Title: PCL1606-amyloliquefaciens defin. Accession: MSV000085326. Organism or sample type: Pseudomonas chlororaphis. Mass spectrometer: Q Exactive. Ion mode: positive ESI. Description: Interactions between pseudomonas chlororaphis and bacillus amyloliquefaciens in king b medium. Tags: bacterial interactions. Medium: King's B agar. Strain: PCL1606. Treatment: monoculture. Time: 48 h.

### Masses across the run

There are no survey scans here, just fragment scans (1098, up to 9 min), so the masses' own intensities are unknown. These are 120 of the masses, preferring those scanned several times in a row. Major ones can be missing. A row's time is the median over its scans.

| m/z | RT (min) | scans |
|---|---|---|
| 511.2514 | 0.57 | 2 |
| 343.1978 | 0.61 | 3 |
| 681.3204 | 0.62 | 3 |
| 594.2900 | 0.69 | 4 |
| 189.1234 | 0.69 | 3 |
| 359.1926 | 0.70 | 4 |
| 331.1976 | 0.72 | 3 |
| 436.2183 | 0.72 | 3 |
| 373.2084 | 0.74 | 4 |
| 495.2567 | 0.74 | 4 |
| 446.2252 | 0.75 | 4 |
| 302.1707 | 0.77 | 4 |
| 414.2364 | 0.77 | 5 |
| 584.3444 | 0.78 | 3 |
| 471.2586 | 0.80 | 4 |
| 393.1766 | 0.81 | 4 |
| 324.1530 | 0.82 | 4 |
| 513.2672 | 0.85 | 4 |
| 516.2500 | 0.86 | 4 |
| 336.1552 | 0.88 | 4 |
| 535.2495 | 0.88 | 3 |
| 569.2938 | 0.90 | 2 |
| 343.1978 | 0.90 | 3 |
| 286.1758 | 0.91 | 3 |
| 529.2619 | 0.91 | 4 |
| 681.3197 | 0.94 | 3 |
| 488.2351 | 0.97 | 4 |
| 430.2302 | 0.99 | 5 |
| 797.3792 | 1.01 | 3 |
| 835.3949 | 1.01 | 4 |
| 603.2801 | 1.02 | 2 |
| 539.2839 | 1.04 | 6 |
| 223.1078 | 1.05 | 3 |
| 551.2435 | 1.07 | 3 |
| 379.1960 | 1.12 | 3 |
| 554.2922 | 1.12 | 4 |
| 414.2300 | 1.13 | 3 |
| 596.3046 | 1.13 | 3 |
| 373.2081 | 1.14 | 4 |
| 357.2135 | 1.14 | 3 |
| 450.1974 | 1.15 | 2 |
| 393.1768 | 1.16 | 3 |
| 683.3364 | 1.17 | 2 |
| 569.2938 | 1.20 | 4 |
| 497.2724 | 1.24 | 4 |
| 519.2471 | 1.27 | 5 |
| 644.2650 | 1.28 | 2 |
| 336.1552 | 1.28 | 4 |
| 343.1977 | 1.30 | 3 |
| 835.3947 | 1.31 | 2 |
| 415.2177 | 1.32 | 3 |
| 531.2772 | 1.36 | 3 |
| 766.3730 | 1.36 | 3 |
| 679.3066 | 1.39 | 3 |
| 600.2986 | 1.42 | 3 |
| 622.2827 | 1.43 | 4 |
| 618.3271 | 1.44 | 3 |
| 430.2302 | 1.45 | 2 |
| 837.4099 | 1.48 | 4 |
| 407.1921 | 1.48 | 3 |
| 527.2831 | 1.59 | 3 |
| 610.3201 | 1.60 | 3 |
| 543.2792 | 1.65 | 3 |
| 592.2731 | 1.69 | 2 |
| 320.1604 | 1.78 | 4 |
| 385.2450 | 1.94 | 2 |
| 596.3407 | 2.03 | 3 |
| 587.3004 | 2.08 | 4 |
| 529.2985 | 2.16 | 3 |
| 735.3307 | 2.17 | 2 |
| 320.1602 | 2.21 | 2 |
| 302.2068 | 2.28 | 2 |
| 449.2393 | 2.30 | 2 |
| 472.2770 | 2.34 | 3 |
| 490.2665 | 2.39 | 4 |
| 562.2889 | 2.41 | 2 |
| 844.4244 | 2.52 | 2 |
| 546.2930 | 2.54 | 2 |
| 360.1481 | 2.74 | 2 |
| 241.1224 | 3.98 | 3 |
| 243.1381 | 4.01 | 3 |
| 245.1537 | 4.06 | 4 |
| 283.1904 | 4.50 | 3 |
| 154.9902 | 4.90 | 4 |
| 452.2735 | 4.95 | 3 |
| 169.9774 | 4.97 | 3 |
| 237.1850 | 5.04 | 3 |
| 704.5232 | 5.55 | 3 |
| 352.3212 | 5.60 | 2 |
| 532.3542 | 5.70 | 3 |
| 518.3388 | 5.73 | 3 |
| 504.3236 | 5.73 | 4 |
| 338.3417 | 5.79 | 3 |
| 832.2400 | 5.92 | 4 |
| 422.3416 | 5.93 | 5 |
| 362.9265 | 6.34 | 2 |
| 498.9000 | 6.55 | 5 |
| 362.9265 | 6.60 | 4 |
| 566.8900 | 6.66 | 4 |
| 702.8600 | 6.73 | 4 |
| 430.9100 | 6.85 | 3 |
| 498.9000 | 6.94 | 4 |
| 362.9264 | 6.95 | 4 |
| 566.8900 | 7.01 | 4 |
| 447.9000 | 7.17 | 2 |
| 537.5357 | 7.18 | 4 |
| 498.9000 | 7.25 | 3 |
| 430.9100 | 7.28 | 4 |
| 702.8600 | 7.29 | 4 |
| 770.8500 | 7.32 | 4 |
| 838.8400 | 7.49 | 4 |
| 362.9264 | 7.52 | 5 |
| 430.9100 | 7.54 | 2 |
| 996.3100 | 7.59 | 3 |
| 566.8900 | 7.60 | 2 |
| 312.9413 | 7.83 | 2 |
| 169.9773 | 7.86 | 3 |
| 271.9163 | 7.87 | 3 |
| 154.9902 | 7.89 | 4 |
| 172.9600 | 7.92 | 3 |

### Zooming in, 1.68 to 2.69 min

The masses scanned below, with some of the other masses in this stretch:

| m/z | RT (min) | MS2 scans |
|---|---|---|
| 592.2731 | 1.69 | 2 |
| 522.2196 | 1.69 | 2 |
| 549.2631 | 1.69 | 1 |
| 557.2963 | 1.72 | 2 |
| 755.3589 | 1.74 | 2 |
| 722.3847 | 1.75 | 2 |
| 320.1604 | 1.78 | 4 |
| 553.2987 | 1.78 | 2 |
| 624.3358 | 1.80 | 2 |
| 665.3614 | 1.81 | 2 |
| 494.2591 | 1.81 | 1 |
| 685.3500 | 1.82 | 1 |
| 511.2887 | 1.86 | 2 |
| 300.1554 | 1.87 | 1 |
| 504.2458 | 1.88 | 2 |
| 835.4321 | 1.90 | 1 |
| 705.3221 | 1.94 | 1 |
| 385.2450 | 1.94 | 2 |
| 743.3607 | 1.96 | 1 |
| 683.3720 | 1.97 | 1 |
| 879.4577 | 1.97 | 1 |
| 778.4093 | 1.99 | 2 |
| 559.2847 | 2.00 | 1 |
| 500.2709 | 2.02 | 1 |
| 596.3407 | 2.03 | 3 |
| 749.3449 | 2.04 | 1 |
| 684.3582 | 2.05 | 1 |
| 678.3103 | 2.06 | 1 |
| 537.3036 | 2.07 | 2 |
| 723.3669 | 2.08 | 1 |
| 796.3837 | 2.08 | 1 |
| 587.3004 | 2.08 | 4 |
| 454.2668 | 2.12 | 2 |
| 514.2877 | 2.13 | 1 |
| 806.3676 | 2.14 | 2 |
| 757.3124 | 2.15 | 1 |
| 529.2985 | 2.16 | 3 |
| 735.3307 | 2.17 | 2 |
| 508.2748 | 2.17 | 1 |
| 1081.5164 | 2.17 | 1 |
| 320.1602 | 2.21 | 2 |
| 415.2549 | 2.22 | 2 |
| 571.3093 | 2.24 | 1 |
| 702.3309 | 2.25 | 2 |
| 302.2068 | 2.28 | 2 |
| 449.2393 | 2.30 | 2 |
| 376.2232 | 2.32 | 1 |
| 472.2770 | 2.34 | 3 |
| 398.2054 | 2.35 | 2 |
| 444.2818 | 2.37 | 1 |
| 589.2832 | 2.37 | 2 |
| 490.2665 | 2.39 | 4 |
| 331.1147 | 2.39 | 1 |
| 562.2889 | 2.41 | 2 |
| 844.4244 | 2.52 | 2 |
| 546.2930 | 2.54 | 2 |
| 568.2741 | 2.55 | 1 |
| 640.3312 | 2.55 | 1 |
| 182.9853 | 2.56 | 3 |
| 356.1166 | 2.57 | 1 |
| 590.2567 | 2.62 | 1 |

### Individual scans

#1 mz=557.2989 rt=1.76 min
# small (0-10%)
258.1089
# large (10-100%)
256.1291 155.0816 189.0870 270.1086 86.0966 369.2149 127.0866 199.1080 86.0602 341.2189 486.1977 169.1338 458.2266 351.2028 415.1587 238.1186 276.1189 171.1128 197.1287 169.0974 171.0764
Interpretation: Low-mass fragments fit 171.0764 C7H11N2O3+, 169.1338 C9H17N2O+, 169.0974 C8H13N2O2+, 155.0816 C7H11N2O2+, 127.0866 C6H11N2O+, 86.0966 C5H12N+, 86.0602 C4H8NO+. Often a marker: 86.0966 (leucine or isoleucine immonium); isomers are possible.

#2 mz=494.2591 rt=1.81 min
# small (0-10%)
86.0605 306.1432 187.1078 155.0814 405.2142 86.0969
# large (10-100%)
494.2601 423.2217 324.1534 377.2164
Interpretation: C21H37N5NaO7+; most likely C21H37N5O7 as [M+Na]+. No structure assigned. This ion alone may not settle the call.
Annotated peaks:
  m/z 494.2601 C21H37N5NaO7+ precursor
  m/z 423.2217 C18H32N4NaO6+ (C3H5NO lost)
  m/z 405.2142 C20H29N4O5+
  m/z 377.2164 C17H30N4NaO4+ (C4H7NO3 lost)
  m/z 324.1534 C13H23N3NaO5+ (C8H14N2O2 lost)
  m/z 306.1432 C13H21N3NaO4+ (C8H16N2O3 lost)
  m/z 187.1078 C8H15N2O3+
  m/z 155.0814 C7H11N2O2+
  m/z 86.0969 C5H12N+
  m/z 86.0605 C4H8NO+

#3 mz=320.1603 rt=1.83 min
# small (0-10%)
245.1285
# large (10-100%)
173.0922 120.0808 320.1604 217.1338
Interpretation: [M+H]+ of C16H21N3O4; probably Phe-Pro-Gly, NC(Cc1ccccc1)C(=O)N1CCCC1C(=O)NCC(=O)O or a near isomer.
Annotated peaks:
  m/z 320.1604 C16H22N3O4+ precursor
  m/z 245.1285 C14H17N2O2+ (C2H5NO2 lost)
  m/z 217.1338 C13H17N2O+ (C3H5NO3 lost)
  m/z 173.0922 C7H13N2O3+ (C9H9NO lost)
  m/z 120.0808 C8H10N+

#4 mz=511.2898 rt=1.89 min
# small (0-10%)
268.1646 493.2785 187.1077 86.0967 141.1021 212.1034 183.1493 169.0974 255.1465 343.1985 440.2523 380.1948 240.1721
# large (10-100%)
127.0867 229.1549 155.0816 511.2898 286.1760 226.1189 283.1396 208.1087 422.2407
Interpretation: C23H39N6O7+; most likely C23H38N6O7 as [M+H]+. No structure assigned.
Annotated peaks:
  m/z 511.2898 C23H39N6O7+ precursor
  m/z 493.2785 C23H37N6O6+ (H2O lost)
  m/z 422.2407 C20H32N5O5+ (C3H7NO2 lost)
  m/z 343.1985 C15H27N4O5+ (C8H12N2O2 lost)
  m/z 286.1760 C13H24N3O4+
  m/z 283.1396 C12H19N4O4+
  m/z 229.1549 C11H21N2O3+
  m/z 226.1189 C10H16N3O3+
  m/z 212.1034 C9H14N3O3+
  m/z 208.1087 C10H14N3O2+
  m/z 187.1077 C8H15N2O3+
  m/z 183.1493 C10H19N2O+
  m/z 169.0974 C8H13N2O2+
  m/z 155.0816 C7H11N2O2+
  m/z 141.1021 C7H13N2O+
  m/z 127.0867 C6H11N2O+
  m/z 86.0967 C5H12N+

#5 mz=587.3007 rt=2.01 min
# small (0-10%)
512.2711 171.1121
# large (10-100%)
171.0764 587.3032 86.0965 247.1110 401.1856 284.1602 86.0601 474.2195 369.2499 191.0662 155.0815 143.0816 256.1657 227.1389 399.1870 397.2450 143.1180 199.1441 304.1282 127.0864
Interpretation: C25H43N6O10+; most likely C25H42N6O10 as [M+H]+. No structure assigned. This scan alone may not settle the call.
Annotated peaks:
  m/z 587.3032 C25H43N6O10+ precursor
  m/z 512.2711 C23H38N5O8+ (C2H5NO2 lost)
  m/z 474.2195 C19H32N5O9+ (C6H11NO lost)
  m/z 399.1870 C17H27N4O7+ (C8H16N2O3 lost)
  m/z 284.1602 C13H22N3O4+
  m/z 256.1657 C12H22N3O3+
  m/z 247.1110 C18H15O+
  m/z 227.1389 C11H19N2O3+
  m/z 199.1441 C10H19N2O2+
  m/z 191.0662 C6H11N2O5+
  m/z 171.1121 C8H15N2O2+
  m/z 171.0764 C7H11N2O3+
  m/z 155.0815 C7H11N2O2+
  m/z 143.1180 C7H15N2O+
  m/z 143.0816 C6H11N2O2+
  m/z 127.0864 C6H11N2O+
  m/z 86.0965 C5H12N+
  m/z 86.0601 C4H8NO+

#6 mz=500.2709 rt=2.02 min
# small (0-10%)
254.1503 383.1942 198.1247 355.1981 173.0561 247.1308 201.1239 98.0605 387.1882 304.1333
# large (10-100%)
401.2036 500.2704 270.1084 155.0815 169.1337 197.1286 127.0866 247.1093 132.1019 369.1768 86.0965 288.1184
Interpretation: Low-mass fragments fit 169.1337 C9H17N2O+, 155.0815 C7H11N2O2+, 132.1019 C6H14NO2+, 127.0866 C6H11N2O+, 98.0605 C5H8NO+, 86.0965 C5H12N+.

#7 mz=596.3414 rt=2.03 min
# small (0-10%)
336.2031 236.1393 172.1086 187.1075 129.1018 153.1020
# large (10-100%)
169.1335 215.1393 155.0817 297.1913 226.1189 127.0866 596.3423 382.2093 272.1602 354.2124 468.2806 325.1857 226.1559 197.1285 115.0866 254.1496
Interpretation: C27H46N7O8+; most likely C27H45N7O8 as [M+H]+. No structure assigned. Class: Polypeptides.
Annotated peaks:
  m/z 596.3423 C27H46N7O8+ precursor
  m/z 468.2806 C22H38N5O6+ (C5H8N2O2 lost)
  m/z 382.2093 C17H28N5O5+
  m/z 272.1602 C12H22N3O4+
  m/z 254.1496 C12H20N3O3+
  m/z 236.1393 C12H18N3O2+
  m/z 226.1559 C11H20N3O2+
  m/z 226.1189 C10H16N3O3+
  m/z 215.1393 C10H19N2O3+
  m/z 197.1285 C10H17N2O2+
  m/z 187.1075 C8H15N2O3+
  m/z 172.1086 C7H14N3O2+
  m/z 169.1335 C9H17N2O+
  m/z 155.0817 C7H11N2O2+
  m/z 153.1020 C8H13N2O+
  m/z 129.1018 C6H13N2O+
  m/z 127.0866 C6H11N2O+
  m/z 115.0866 C5H11N2O+

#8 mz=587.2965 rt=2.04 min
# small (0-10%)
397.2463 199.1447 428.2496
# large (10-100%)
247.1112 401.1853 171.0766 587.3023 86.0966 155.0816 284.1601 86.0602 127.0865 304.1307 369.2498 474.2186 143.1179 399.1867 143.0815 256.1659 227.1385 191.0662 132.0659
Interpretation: Low-mass fragments fit 171.0766 C7H11N2O3+, 155.0816 C7H11N2O2+, 143.1179 C7H15N2O+, 143.0815 C6H11N2O2+, 132.0659 C5H10NO3+, 127.0865 C6H11N2O+, 86.0966 C5H12N+, 86.0602 C4H8NO+. Often a marker: 86.0966 (leucine or isoleucine immonium); isomers are possible.

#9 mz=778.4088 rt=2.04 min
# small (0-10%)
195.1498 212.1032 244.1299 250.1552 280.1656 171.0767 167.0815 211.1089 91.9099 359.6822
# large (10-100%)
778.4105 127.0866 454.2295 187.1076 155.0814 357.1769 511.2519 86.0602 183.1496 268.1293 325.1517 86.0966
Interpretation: C35H56N9O11+; most likely C35H55N9O11 as [M+H]+. No structure assigned. Class: Polypeptides. This scan alone may not settle the call.
Annotated peaks:
  m/z 778.4105 C35H56N9O11+ precursor
  m/z 280.1656 C14H22N3O3+
  m/z 250.1552 C13H20N3O2+
  m/z 212.1032 C9H14N3O3+
  m/z 195.1498 C11H19N2O+
  m/z 187.1076 C8H15N2O3+
  m/z 183.1496 C10H19N2O+
  m/z 171.0767 C7H11N2O3+
  m/z 167.0815 C8H11N2O2+
  m/z 155.0814 C7H11N2O2+
  m/z 127.0866 C6H11N2O+
  m/z 86.0966 C5H12N+
  m/z 86.0602 C4H8NO+

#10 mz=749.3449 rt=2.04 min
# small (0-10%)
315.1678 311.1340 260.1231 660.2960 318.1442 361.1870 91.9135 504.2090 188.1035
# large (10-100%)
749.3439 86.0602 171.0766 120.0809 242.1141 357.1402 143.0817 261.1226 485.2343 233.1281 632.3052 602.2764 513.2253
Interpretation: Ranked ion formulas (unconfirmed): C32H53N4O16+, score 0.34. Low-mass fragments fit 171.0766 C7H11N2O3+, 143.0817 C6H11N2O2+, 120.0809 C8H10N+, 86.0602 C4H8NO+. Often a marker: 120.0809 (phenylalanine immonium); isomers are possible.

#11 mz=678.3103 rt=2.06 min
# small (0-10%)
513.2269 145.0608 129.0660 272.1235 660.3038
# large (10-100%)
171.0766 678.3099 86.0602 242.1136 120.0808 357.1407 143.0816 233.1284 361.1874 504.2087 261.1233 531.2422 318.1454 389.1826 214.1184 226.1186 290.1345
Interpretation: C30H44N7O11+; most likely C30H43N7O11 as [M+H]+. No structure assigned. Class: Polypeptides.
Annotated peaks:
  m/z 678.3099 C30H44N7O11+ precursor
  m/z 531.2422 C21H35N6O10+ (C9H9NO lost)
  m/z 513.2269 C28H29N6O4+
  m/z 504.2087 C23H30N5O8+ (C7H14N2O3 lost)
  m/z 290.1345 C11H20N3O6+
  m/z 272.1235 C11H18N3O5+
  m/z 261.1233 C14H17N2O3+
  m/z 242.1136 C10H16N3O4+
  m/z 233.1284 C13H17N2O2+
  m/z 226.1186 C10H16N3O3+
  m/z 214.1184 C9H16N3O3+
  m/z 171.0766 C7H11N2O3+
  m/z 145.0608 C5H9N2O3+
  m/z 143.0816 C6H11N2O2+
  m/z 129.0660 C5H9N2O2+
  m/z 120.0808 C8H10N+
  m/z 86.0602 C4H8NO+

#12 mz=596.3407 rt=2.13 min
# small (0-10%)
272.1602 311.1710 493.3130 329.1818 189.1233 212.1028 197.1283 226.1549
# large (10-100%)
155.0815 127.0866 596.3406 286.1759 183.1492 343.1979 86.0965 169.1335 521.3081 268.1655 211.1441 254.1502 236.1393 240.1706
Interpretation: C27H46N7O8+; most likely C27H45N7O8 as [M+H]+. No structure assigned.
Annotated peaks:
  m/z 596.3406 C27H46N7O8+ precursor
  m/z 521.3081 C25H41N6O6+ (C2H5NO2 lost)
  m/z 493.3130 C24H41N6O5+ (C3H5NO3 lost)
  m/z 343.1979 C15H27N4O5+
  m/z 329.1818 C14H25N4O5+
  m/z 286.1759 C13H24N3O4+
  m/z 272.1602 C12H22N3O4+
  m/z 268.1655 C13H22N3O3+
  m/z 254.1502 C12H20N3O3+
  m/z 240.1706 C12H22N3O2+
  m/z 236.1393 C12H18N3O2+
  m/z 226.1549 C11H20N3O2+
  m/z 212.1028 C9H14N3O3+
  m/z 211.1441 C11H19N2O2+
  m/z 197.1283 C10H17N2O2+
  m/z 189.1233 C8H17N2O3+
  m/z 183.1492 C10H19N2O+
  m/z 169.1335 C9H17N2O+
  m/z 155.0815 C7H11N2O2+
  m/z 127.0866 C6H11N2O+
  m/z 86.0965 C5H12N+

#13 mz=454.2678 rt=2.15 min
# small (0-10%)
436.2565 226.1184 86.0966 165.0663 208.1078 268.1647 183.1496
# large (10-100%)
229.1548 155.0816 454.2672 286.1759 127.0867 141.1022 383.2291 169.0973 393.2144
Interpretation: C21H36N5O6+; most likely C21H35N5O6 as [M+H]+. No structure assigned.
Annotated peaks:
  m/z 454.2672 C21H36N5O6+ precursor
  m/z 436.2565 C21H34N5O5+ (H2O lost)
  m/z 393.2144 C19H29N4O5+ (C2H7NO lost)
  m/z 383.2291 C18H31N4O5+ (C3H5NO lost)
  m/z 286.1759 C13H24N3O4+ (C8H12N2O2 lost)
  m/z 268.1647 C13H22N3O3+ (C8H14N2O3 lost)
  m/z 229.1548 C11H21N2O3+
  m/z 226.1184 C10H16N3O3+
  m/z 208.1078 C10H14N3O2+
  m/z 183.1496 C10H19N2O+
  m/z 169.0973 C8H13N2O2+
  m/z 165.0663 C8H9N2O2+
  m/z 155.0816 C7H11N2O2+
  m/z 141.1022 C7H13N2O+
  m/z 127.0867 C6H11N2O+
  m/z 86.0966 C5H12N+

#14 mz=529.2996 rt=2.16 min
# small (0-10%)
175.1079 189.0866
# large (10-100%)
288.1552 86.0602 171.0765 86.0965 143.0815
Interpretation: C23H41N6O8+; most likely C23H40N6O8 as [M+H]+. No structure assigned.
Annotated peaks:
  m/z 288.1552 C12H22N3O5+
  m/z 189.0866 C7H13N2O4+
  m/z 175.1079 C7H15N2O3+
  m/z 171.0765 C7H11N2O3+
  m/z 143.0815 C6H11N2O2+
  m/z 86.0965 C5H12N+
  m/z 86.0602 C4H8NO+

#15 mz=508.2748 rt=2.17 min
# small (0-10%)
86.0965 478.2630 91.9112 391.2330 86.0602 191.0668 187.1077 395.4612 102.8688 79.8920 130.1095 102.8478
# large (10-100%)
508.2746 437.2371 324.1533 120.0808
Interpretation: Losses from the precursor: CH2O to 478.2630. Low-mass fragments fit 120.0808 C8H10N+, 86.0965 C5H12N+, 86.0602 C4H8NO+. Often a marker: 120.0808 (phenylalanine immonium), 86.0965 (leucine or isoleucine immonium); isomers are possible.

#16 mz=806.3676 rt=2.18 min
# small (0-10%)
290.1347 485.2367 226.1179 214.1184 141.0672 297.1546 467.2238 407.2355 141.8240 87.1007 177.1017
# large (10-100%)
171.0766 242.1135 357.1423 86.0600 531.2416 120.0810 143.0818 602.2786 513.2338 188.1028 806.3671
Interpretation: C35H52N9O13+; most likely C35H51N9O13 as [M+H]+. No structure assigned.
Annotated peaks:
  m/z 806.3671 C35H52N9O13+ precursor
  m/z 242.1135 C10H16N3O4+
  m/z 226.1179 C10H16N3O3+
  m/z 214.1184 C9H16N3O3+
  m/z 188.1028 C7H14N3O3+
  m/z 177.1017 C10H13N2O+
  m/z 171.0766 C7H11N2O3+
  m/z 143.0818 C6H11N2O2+
  m/z 120.0810 C8H10N+
  m/z 86.0600 C4H8NO+
Ranked candidates for C35H51N9O13 [M+H]+:
  CC(NC(=O)C(NC(=O)CNC(=O)C(CC(=O)O)NC(=O)C(C)NC(=O)CNC(=O)C1CC(O)CN1C(=O)C(Cc1ccccc1)NC(=O)CN)C(C)C)C(=O)O (in silico) 14%
  none of these 86%

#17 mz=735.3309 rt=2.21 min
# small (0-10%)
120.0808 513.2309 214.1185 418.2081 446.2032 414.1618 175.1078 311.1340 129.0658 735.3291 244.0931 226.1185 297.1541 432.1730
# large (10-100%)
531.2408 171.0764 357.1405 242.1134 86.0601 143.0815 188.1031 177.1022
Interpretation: C32H47N8O12+; most likely C32H46N8O12 as [M+H]+. No structure assigned.
Annotated peaks:
  m/z 735.3291 C32H47N8O12+ precursor
  m/z 531.2408 C21H35N6O10+
  m/z 432.1730 C16H26N5O9+
  m/z 297.1541 C12H25O8+
  m/z 242.1134 C10H16N3O4+
  m/z 226.1185 C10H16N3O3+
  m/z 214.1185 C9H16N3O3+
  m/z 188.1031 C7H14N3O3+
  m/z 177.1022 C10H13N2O+
  m/z 175.1078 C7H15N2O3+
  m/z 171.0764 C7H11N2O3+
  m/z 143.0815 C6H11N2O2+
  m/z 129.0658 C5H9N2O2+
  m/z 120.0808 C8H10N+
  m/z 86.0601 C4H8NO+
Ranked candidates for C32H46N8O12 [M+H]+:
  CC(NC(=O)CNC(=O)C1CC(O)CN1C(=O)C(Cc1ccccc1)NC(=O)CN)C(=O)NC(CC(=O)O)C(=O)NCC(=O)NC(C(=O)O)C(C)C (in silico) 14%
  none of these 86%

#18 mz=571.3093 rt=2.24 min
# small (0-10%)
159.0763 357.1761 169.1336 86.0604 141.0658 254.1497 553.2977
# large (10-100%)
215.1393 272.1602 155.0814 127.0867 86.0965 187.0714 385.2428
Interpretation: C25H43N6O9+; most likely C25H42N6O9 as [M+H]+. No structure assigned.
Annotated peaks:
  m/z 553.2977 C25H41N6O8+ (H2O lost)
  m/z 357.1761 C15H25N4O6+
  m/z 272.1602 C12H22N3O4+
  m/z 254.1497 C12H20N3O3+
  m/z 215.1393 C10H19N2O3+
  m/z 187.0714 C7H11N2O4+
  m/z 169.1336 C9H17N2O+
  m/z 159.0763 C6H11N2O3+
  m/z 155.0814 C7H11N2O2+
  m/z 141.0658 C6H9N2O2+
  m/z 127.0867 C6H11N2O+
  m/z 86.0965 C5H12N+
  m/z 86.0604 C4H8NO+

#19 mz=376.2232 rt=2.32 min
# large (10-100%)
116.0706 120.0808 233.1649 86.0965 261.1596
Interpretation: Tentatively Leu-Phe-Pro, CC(C)CC(N)C(=O)NC(Cc1ccccc1)C(=O)N1CCCC1C(=O)O or a related isomer (C20H29N3O4, [M+H]+).
Annotated peaks:
  m/z 261.1596 C15H21N2O2+ (C5H9NO2 lost)
  m/z 233.1649 C14H21N2O+ (C6H9NO3 lost)
  m/z 120.0808 C8H10N+
  m/z 116.0706 C5H10NO2+
  m/z 86.0965 C5H12N+
Ranked candidates for C20H29N3O4 [M+H]+:
  Leu-Phe-Pro, CC(C)CC(N)C(=O)NC(Cc1ccccc1)C(=O)N1CCCC1C(=O)O 25%
  Ile-Phe-Pro, CCC(C)C(N)C(=O)NC(Cc1ccccc1)C(=O)N1CCCC1C(=O)O 9%
  Phe-Leu-Pro, CC(C)CC(NC(=O)C(N)Cc1ccccc1)C(=O)N1CCCC1C(=O)O 4%
  Phe-Ile-Pro, CCC(C)C(NC(=O)C(N)Cc1ccccc1)C(=O)N1CCCC1C(=O)O 4%
  none of these 58%

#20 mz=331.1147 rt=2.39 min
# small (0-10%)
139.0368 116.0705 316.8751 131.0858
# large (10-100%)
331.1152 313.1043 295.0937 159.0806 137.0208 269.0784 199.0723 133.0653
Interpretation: C16H20NaO6+; most likely C16H20O6 as [M+Na]+. No structure assigned.
Annotated peaks:
  m/z 331.1152 C16H20NaO6+ precursor
  m/z 313.1043 C16H18NaO5+ (H2O lost)
  m/z 269.0784 C14H14NaO4+ (C2H6O2 lost)
  m/z 199.0723 C11H12NaO2+ (C5H8O4 lost)
  m/z 159.0806 C11H11O+ (C5H9NaO5 lost)
  m/z 139.0368 C5H8NaO3+ (C11H12O3 lost)
  m/z 137.0208 C5H6NaO3+ (C11H14O3 lost)
  m/z 133.0653 C9H9O+ (C7H11NaO5 lost)
  m/z 131.0858 C10H11+

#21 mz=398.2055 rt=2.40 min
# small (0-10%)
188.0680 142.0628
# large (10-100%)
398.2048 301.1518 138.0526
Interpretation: Elutes with scan 19, and the two masses fit one molecule, C20H29N3O4, as [M+H]+ there and [M+Na]+ here. From this scan alone: Tentatively Phe-Leu-Pro, CC(C)CC(NC(=O)C(N)Cc1ccccc1)C(=O)N1CCCC1C(=O)O or a related isomer (C20H29N3O4, [M+Na]+).
Annotated peaks:
  m/z 398.2048 C20H29N3NaO4+ precursor
  m/z 301.1518 C15H22N2NaO3+ (C5H7NO lost)
  m/z 188.0680 C9H11NNaO2+
  m/z 142.0628 C8H9NNa+
  m/z 138.0526 C5H9NNaO2+
Ranked candidates for C20H29N3O4 [M+Na]+:
  Phe-Ile-Pro, CCC(C)C(NC(=O)C(N)Cc1ccccc1)C(=O)N1CCCC1C(=O)O 10%
  Phe-Leu-Pro, CC(C)CC(NC(=O)C(N)Cc1ccccc1)C(=O)N1CCCC1C(=O)O 10%
  none of these 80%

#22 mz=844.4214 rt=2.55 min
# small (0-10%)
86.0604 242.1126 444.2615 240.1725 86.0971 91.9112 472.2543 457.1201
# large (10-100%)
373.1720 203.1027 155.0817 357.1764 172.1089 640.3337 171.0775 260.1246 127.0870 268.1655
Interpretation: Best ion formula, uncertain: C39H58N9O12+.
Annotated peaks:
  m/z 268.1655 C13H22N3O3+
  m/z 203.1027 C8H15N2O4+
  m/z 172.1089 C7H14N3O2+
  m/z 155.0817 C7H11N2O2+
  m/z 127.0870 C6H11N2O+
  m/z 86.0971 C5H12N+
  m/z 86.0604 C4H8NO+

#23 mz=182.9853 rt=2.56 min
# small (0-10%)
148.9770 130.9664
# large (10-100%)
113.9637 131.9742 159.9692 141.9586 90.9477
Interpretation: Likely inorganic or metal-containing ion.

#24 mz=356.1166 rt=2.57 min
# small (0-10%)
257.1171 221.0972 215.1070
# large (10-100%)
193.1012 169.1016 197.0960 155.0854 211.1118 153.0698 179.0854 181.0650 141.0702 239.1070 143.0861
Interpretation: Ranked ion formulas (unconfirmed): C16H22NO6S+, score 0.60; C19H19ClN3O2+, score 0.15. If C16H22NO6S+: peaks explained: 257.1171 C16H17O3+, 215.1070 C14H15O2+, 211.1118 C15H15O+, 197.0960 C14H13O+, 193.1012 C15H13+, 181.0650 C13H9O+, 179.0854 C14H11+, 169.1016 C13H13+, 155.0854 C12H11+, 153.0698 C12H9+, 143.0861 C11H11+, 141.0702 C11H9+.

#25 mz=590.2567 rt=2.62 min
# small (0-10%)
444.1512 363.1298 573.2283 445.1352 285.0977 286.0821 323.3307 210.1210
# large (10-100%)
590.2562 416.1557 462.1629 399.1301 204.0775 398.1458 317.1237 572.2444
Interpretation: Ranked ion formulas (unconfirmed): C28H41NNaO11+, score 0.70. The first would be C28H41NO11 as [M+Na]+. If C28H41NNaO11+: fragment formulas: 573.2283 C28H38NaO11+, 572.2444 C28H39NNaO10+, 444.1512 C19H26NO11+, 416.1557 C18H26NO10+, 399.1301 C18H23O10+, 398.1458 C18H24NO9+, 363.1298 C15H23O10+, 317.1237 C14H21O8+, 285.0977 C13H17O7+, 204.0775 C13H11NNa+. Losses from the precursor: NH3 to 573.2283, H2O to 572.2444.

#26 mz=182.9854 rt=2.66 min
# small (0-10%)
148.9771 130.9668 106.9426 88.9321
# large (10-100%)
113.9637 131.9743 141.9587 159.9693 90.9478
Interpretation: Likely inorganic or metal-containing ion.

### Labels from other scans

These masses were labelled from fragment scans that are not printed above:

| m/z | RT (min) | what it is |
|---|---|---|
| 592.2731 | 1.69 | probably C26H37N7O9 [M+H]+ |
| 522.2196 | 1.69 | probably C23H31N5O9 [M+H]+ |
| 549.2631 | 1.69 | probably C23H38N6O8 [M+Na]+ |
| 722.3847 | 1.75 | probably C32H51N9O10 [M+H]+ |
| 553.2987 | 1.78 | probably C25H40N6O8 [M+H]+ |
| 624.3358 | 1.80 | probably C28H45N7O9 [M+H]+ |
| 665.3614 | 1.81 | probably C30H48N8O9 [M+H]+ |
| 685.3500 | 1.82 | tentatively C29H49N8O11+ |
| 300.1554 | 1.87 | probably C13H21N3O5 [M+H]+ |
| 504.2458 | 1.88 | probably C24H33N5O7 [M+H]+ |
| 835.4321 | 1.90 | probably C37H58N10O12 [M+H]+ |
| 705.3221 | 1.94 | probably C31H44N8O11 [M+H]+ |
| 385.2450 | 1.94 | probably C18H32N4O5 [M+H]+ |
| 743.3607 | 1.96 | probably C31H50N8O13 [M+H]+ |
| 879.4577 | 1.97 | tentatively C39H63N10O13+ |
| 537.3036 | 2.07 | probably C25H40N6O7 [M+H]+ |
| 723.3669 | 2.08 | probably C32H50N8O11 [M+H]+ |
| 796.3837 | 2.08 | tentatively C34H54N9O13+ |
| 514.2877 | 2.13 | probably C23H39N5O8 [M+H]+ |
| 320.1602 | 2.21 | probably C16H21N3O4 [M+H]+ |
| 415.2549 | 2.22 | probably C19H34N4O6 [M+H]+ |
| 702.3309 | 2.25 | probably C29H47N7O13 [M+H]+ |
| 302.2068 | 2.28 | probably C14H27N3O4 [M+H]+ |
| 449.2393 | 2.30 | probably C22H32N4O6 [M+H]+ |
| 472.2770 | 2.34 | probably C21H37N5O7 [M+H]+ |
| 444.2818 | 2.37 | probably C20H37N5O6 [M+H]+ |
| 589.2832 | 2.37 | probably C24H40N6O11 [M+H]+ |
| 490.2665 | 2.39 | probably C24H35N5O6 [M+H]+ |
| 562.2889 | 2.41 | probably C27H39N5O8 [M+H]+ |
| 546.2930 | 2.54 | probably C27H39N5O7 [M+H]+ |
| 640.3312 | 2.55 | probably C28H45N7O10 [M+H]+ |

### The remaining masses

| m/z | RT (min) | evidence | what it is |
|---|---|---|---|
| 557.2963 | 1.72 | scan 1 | not assigned |
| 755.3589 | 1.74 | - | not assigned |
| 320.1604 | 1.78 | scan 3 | likely Phe-Pro-Gly or an isomer, C16H21N3O4 [M+H]+ |
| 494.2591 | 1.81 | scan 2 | probably C21H37N5O7 [M+Na]+ |
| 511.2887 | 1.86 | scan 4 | probably C23H38N6O7 [M+H]+ |
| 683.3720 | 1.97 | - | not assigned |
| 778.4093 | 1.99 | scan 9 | probably C35H55N9O11 [M+H]+ |
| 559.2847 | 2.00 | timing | probably [M+Na]+ of the molecule that gives 537.3036 (C25H40N6O7) |
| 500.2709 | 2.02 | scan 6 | not assigned |
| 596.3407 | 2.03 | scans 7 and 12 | probably C27H45N7O8 [M+H]+ |
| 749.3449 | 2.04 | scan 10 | not assigned |
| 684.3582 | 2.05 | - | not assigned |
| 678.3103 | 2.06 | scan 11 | probably C30H43N7O11 [M+H]+ |
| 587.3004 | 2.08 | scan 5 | probably C25H42N6O10 [M+H]+ |
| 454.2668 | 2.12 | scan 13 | probably C21H35N5O6 [M+H]+ |
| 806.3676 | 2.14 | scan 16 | probably C35H51N9O13 [M+H]+ |
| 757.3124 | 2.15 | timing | probably [M+Na]+ of the molecule that gives 735.3307 (C32H46N8O12) |
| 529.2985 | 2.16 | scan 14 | probably C23H40N6O8 [M+H]+ |
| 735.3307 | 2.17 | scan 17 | probably C32H46N8O12 [M+H]+ |
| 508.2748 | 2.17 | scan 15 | not assigned |
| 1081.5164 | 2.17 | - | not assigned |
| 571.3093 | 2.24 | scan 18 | probably C25H42N6O9 [M+H]+ |
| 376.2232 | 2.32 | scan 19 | tentatively Leu-Phe-Pro or an isomer, C20H29N3O4 [M+H]+ |
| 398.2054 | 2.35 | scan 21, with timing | tentatively Phe-Leu-Pro or an isomer, C20H29N3O4 [M+Na]+, though it may just be [M+Na]+ of the molecule that gives 376.2232 (tentatively Leu-Phe-Pro or an isomer) |
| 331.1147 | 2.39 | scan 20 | probably C16H20O6 [M+Na]+ |
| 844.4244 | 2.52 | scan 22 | tentatively C39H58N9O12+ |
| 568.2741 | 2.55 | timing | probably [M+Na]+ of the molecule that gives 546.2930 (C27H39N5O7) |
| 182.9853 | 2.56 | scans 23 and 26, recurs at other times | probably an inorganic or metal-containing ion (perhaps background, or a peak's tail) |
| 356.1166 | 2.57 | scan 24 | not assigned |
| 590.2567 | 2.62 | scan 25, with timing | probably [M+2Na-H]+ of the molecule that gives 546.2930 (C27H39N5O7) |

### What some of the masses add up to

- At 2.07 min, 2 masses probably come from one molecule, C25H40N6O7: 537.3036 [M+H]+ and 559.2847 [M+Na]+.
- At 2.17 min, 2 masses probably come from one molecule, C32H46N8O12: 735.3307 [M+H]+ and 757.3124 [M+Na]+.
- At 2.54 min, 3 masses probably come from one molecule, C27H39N5O7: 546.2930 [M+H]+, 568.2741 [M+Na]+ and 590.2567 [M+2Na-H]+.